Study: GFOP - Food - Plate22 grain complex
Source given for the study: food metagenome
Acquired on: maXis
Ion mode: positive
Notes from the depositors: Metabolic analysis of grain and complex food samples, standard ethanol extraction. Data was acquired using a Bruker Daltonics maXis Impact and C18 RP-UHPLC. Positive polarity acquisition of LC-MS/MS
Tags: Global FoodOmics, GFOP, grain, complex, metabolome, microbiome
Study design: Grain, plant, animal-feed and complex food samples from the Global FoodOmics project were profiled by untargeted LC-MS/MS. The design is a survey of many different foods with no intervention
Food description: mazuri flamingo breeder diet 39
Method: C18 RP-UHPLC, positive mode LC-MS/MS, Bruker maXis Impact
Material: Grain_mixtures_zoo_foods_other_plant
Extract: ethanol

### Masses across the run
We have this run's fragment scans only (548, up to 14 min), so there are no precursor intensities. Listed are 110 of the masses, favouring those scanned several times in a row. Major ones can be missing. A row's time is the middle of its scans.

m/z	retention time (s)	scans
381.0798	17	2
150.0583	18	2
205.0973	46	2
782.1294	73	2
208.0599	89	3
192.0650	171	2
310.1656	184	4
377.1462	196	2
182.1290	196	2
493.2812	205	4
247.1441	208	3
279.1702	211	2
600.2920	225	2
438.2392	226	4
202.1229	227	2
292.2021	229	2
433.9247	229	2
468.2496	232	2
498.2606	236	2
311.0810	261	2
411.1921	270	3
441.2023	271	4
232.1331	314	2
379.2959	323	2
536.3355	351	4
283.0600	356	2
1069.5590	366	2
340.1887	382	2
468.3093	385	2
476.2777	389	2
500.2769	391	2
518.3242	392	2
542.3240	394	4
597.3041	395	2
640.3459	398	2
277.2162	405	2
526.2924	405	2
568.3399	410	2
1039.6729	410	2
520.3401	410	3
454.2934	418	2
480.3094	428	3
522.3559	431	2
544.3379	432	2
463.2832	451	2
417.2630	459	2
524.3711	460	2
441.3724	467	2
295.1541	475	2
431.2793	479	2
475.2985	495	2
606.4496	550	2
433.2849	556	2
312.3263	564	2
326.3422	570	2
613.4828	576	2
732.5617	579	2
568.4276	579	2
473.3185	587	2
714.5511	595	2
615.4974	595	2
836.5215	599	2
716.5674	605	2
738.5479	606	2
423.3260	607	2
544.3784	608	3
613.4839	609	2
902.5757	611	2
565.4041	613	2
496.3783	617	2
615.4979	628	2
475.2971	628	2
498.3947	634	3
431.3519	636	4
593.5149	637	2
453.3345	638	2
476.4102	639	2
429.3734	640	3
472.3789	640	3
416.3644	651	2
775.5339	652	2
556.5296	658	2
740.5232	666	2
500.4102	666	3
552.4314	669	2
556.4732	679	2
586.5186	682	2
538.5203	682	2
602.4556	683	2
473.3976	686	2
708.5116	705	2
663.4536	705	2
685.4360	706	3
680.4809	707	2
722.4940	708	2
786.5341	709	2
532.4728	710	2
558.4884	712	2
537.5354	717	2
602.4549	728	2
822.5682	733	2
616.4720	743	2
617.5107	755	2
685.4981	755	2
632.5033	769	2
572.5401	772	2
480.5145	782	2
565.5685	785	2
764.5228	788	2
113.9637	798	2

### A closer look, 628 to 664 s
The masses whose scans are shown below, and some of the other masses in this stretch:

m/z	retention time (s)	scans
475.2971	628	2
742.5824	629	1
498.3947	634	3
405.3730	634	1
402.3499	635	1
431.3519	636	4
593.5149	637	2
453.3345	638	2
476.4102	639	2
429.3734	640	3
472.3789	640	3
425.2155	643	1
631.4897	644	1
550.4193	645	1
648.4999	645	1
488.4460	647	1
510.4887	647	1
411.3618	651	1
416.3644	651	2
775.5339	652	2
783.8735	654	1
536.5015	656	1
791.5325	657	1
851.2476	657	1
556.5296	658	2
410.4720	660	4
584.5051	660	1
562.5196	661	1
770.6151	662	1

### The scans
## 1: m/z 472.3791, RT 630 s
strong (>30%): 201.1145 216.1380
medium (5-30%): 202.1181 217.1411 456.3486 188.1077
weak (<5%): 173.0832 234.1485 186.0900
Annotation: C30H50NO3+; most likely C30H49NO3 as [M+H]+. No structure assigned. Estimated probability 0.70.
Annotated peaks: m/z 188.1077 C12H14NO+; m/z 201.1145 C13H15NO+•; m/z 216.1380 C14H18NO+; m/z 456.3486 C29H46NO3+ (loss of CH4)

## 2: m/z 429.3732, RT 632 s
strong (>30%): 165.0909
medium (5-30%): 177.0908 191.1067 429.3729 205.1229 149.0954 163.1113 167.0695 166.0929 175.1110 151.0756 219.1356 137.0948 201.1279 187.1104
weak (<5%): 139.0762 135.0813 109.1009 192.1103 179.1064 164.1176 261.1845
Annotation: Ion formula probably C29H49O2+. Estimated probability 0.58.
Annotated peaks: m/z 109.1009 C8H13+; m/z 135.0813 C9H11O+; m/z 139.0762 C8H11O2+; m/z 149.0954 C10H13O+; m/z 151.0756 C9H11O2+; m/z 163.1113 C11H15O+; m/z 165.0909 C10H13O2+; m/z 175.1110 C12H15O+; m/z 177.0908 C11H13O2+; m/z 191.1067 C12H15O2+; m/z 201.1279 C14H17O+; m/z 205.1229 C13H17O2+; m/z 429.3729 precursor

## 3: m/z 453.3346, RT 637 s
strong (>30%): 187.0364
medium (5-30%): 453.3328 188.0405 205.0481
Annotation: Ion formula probably C28H46NaO3+. Estimated probability 0.58.
Chance of each structure for C28H46O3 [M+Na]+: Cc1c(O)cc2c(c1C=O)OC(C)(CCCC(C)CCCC(C)CCCC(C)C)CC2 11%; Cc1cc(O)c(C=O)c2c1OC(C)(CCCC(C)CCCC(C)CCCC(C)C)CC2 10%; CC(=O)c1c(O)ccc2c1OC(C)(CCCC(C)CCCC(C)CCCC(C)C)CC2 6%; CC(=O)c1cc2c(cc1O)OC(C)(CCCC(C)CCCC(C)CCCC(C)C)CC2 4%; other 69%
Annotated peaks: m/z 187.0364 C9H8NaO3+; m/z 453.3328 precursor

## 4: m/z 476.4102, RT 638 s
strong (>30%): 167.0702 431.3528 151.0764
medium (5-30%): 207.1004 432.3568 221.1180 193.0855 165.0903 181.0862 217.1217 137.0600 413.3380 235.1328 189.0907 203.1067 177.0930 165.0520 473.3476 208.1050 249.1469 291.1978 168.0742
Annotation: Neutral losses: C2H7N to 431.3528. By mass alone: 137.0600 C8H9O2+.

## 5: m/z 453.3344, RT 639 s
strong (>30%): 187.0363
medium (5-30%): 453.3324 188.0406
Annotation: Ion formula probably C28H46NaO3+. Estimated probability 0.58.
Chance of each structure for C28H46O3 [M+Na]+: Cc1c(O)cc2c(c1C=O)OC(C)(CCCC(C)CCCC(C)CCCC(C)C)CC2 11%; Cc1cc(O)c(C=O)c2c1OC(C)(CCCC(C)CCCC(C)CCCC(C)C)CC2 10%; CC(=O)c1c(O)ccc2c1OC(C)(CCCC(C)CCCC(C)CCCC(C)C)CC2 6%; CC(=O)c1cc2c(cc1O)OC(C)(CCCC(C)CCCC(C)CCCC(C)C)CC2 4%; other 69%
Annotated peaks: m/z 187.0363 C9H8NaO3+; m/z 453.3324 precursor

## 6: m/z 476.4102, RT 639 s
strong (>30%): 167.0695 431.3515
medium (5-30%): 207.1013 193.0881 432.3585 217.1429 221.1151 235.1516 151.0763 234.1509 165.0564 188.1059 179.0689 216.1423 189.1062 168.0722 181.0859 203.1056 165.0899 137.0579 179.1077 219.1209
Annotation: Neutral losses: C2H7N to 431.3515. Ranked ion formulas (unconfirmed): C30H54NO3+, score 0.68. If right, neutral C30H53NO3, [M+H]+. If C30H54NO3+: peaks explained: 431.3515 C28H47O3+, 207.1013 C12H15O3+, 181.0859 C10H13O3+, 167.0695 C9H11O3+, 151.0763 C9H11O2+.

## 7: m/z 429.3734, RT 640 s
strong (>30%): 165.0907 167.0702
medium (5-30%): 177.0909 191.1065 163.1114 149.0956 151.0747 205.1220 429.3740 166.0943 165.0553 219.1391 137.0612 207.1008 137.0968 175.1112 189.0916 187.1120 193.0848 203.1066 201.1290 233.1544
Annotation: Ion formula probably C29H49O2+. Estimated probability 0.58.
Annotated peaks: m/z 137.0968 C9H13O+; m/z 149.0956 C10H13O+; m/z 151.0747 C9H11O2+; m/z 163.1114 C11H15O+; m/z 165.0907 C10H13O2+; m/z 175.1112 C12H15O+; m/z 177.0909 C11H13O2+; m/z 187.1120 C13H15O+; m/z 189.0916 C12H13O2+; m/z 191.1065 C12H15O2+; m/z 203.1066 C13H15O2+; m/z 205.1220 C13H17O2+; m/z 233.1544 C15H21O2+ (loss of C14H28); m/z 429.3740 precursor

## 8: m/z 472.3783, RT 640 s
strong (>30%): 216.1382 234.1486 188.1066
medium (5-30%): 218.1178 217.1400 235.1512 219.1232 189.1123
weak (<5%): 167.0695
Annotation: Ion formula probably C30H50NO3+. Estimated probability 0.70.
Annotated peaks: m/z 167.0695 C9H11O3+; m/z 188.1066 C12H14NO+; m/z 216.1382 C14H18NO+; m/z 218.1178 C13H16NO2+; m/z 234.1486 C14H20NO2+

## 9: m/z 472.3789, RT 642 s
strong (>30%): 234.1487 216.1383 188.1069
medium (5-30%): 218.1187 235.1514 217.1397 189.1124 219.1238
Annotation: Ion formula probably C30H50NO3+. Estimated probability 0.70.
Annotated peaks: m/z 188.1069 C12H14NO+; m/z 216.1383 C14H18NO+; m/z 234.1487 C14H20NO2+

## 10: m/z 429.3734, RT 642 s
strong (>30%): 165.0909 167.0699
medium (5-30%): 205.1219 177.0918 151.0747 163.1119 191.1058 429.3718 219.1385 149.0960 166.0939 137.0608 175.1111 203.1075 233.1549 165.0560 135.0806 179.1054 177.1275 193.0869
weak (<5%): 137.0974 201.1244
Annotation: Ion formula probably C29H49O2+. Estimated probability 0.58.
Annotated peaks: m/z 135.0806 C9H11O+; m/z 149.0960 C10H13O+; m/z 151.0747 C9H11O2+; m/z 163.1119 C11H15O+; m/z 165.0909 C10H13O2+; m/z 175.1111 C12H15O+; m/z 177.0918 C11H13O2+; m/z 177.1275 C12H17O+; m/z 191.1058 C12H15O2+; m/z 203.1075 C13H15O2+; m/z 205.1219 C13H17O2+; m/z 219.1385 C14H19O2+; m/z 429.3718 precursor

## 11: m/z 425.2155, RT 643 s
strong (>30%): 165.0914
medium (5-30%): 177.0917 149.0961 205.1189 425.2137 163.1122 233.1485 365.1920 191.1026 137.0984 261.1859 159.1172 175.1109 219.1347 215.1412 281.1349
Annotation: By mass alone: 165.0914 C10H13O2+, 163.1122 C11H15O+, 159.1172 C12H15+, 149.0961 C10H13O+.

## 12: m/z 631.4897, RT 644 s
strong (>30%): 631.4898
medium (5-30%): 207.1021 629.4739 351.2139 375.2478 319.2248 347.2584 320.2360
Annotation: C37H68NaO6+; most likely C37H68O6 as [M+Na]+. No structure assigned. Estimated probability 0.87. Likely class: Glycerolipids. This scan alone may not settle the call.
Annotated peaks: m/z 207.1021 C12H15O3+; m/z 319.2248 C18H32NaO3+; m/z 347.2584 C22H35O3+; m/z 351.2139 C18H32NaO5+; m/z 631.4898 precursor

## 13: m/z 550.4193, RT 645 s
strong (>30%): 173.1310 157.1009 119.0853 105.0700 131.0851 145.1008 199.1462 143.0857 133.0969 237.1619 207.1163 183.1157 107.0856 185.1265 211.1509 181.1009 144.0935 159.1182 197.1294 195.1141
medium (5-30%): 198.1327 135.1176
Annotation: By mass alone: 157.1009 C12H13+, 145.1008 C11H13+, 143.0857 C11H11+, 133.0969 C5H13N2O2+, 131.0851 C10H11+, 119.0853 C9H11+, 107.0856 C8H11+, 105.0700 C8H9+.

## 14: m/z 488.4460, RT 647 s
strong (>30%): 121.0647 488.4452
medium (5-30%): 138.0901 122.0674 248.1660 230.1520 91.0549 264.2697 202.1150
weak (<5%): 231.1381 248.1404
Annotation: Ranked ion formulas (unconfirmed): C32H58NO2+, score 0.78. If right, neutral C32H57NO2, [M+H]+. If C32H58NO2+: fragment formulas: 264.2697 C18H34N+, 231.1381 C15H19O2+, 121.0647 C8H9O+, 91.0549 C7H7+.

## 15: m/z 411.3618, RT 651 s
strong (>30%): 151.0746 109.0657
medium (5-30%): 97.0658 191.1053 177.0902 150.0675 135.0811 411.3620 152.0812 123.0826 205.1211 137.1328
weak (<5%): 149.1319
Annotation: Ion formula probably C29H47O+. Another ion of the same compound would help confirm this.

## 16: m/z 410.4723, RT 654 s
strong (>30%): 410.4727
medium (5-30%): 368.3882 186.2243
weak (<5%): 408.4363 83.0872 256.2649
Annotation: Ion formula probably C28H60N+.

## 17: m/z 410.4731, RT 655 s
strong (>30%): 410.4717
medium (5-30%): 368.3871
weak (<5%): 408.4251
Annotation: Ion formula probably C28H60N+. This scan alone may not settle the call.

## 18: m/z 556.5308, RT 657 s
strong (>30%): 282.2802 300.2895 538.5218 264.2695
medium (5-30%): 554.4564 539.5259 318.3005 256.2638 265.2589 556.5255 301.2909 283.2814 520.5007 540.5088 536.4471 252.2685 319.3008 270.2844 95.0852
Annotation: Likely the lipid Cer 34:0;O3 (C34H69NO4, [M+H]+). Estimated probability 0.80.
Annotated peaks: m/z 95.0852 C7H11+; m/z 252.2685 C17H34N+; m/z 256.2638 C16H34NO+; m/z 264.2695 C18H34N+; m/z 282.2802 C18H36NO+; m/z 300.2895 C18H38NO2+; m/z 318.3005 C18H40NO3+; m/z 556.5255 precursor

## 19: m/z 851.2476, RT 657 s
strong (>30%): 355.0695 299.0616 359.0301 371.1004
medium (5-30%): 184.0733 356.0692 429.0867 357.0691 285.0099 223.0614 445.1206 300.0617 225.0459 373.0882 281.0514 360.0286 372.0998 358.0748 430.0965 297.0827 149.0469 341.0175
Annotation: Reads as siloxane background ion. Estimated probability 0.95.

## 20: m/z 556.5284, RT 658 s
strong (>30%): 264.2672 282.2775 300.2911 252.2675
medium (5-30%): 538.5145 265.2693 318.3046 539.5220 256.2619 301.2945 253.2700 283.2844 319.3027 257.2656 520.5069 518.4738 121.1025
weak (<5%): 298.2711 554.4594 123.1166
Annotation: Ion formula C34H70NO4+; adduct and structure open. This scan alone may not settle the call.

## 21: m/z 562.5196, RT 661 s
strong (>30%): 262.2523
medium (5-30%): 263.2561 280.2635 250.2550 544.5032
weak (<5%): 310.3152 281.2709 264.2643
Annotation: Ranked ion formulas (unconfirmed): C36H68NO3+, score 0.48. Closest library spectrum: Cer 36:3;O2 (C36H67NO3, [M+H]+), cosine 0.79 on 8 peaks; too weak to name it.

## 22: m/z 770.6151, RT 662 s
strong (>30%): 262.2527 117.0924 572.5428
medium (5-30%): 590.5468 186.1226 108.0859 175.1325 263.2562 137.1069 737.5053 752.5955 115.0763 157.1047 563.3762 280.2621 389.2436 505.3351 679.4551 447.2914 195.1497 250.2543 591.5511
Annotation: C44H84NO9+; most likely C44H83NO9 as [M+H]+. No structure assigned.

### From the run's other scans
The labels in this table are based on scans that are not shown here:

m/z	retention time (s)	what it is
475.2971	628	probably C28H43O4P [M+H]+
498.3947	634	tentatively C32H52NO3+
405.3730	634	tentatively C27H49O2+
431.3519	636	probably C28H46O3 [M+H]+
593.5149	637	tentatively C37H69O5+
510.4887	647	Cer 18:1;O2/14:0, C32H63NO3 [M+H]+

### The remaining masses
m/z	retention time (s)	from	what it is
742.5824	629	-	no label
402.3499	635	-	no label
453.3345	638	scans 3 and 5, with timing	probably [M+Na]+ of the molecule that gives 431.3519 (C28H46O3)
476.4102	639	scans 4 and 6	no label
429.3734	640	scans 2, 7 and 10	tentatively C29H49O2+
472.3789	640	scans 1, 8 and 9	probably C30H49NO3 [M+H]+
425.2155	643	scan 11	no label
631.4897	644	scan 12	probably C37H68O6 [M+Na]+
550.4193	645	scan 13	no label
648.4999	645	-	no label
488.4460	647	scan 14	no label
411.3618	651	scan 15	tentatively C29H47O+
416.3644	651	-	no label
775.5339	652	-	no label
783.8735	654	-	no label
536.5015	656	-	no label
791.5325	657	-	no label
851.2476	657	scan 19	probably a siloxane background ion
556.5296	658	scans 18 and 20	likely Cer 34:0;O3, C34H69NO4 [M+H]+
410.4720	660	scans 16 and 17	tentatively C28H60N+
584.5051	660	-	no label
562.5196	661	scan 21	no label
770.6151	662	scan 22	probably C44H83NO9 [M+H]+

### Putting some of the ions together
- At 636 s, 2 masses probably come from one molecule, C28H46O3: 431.3519 [M+H]+ and 453.3345 [M+Na]+.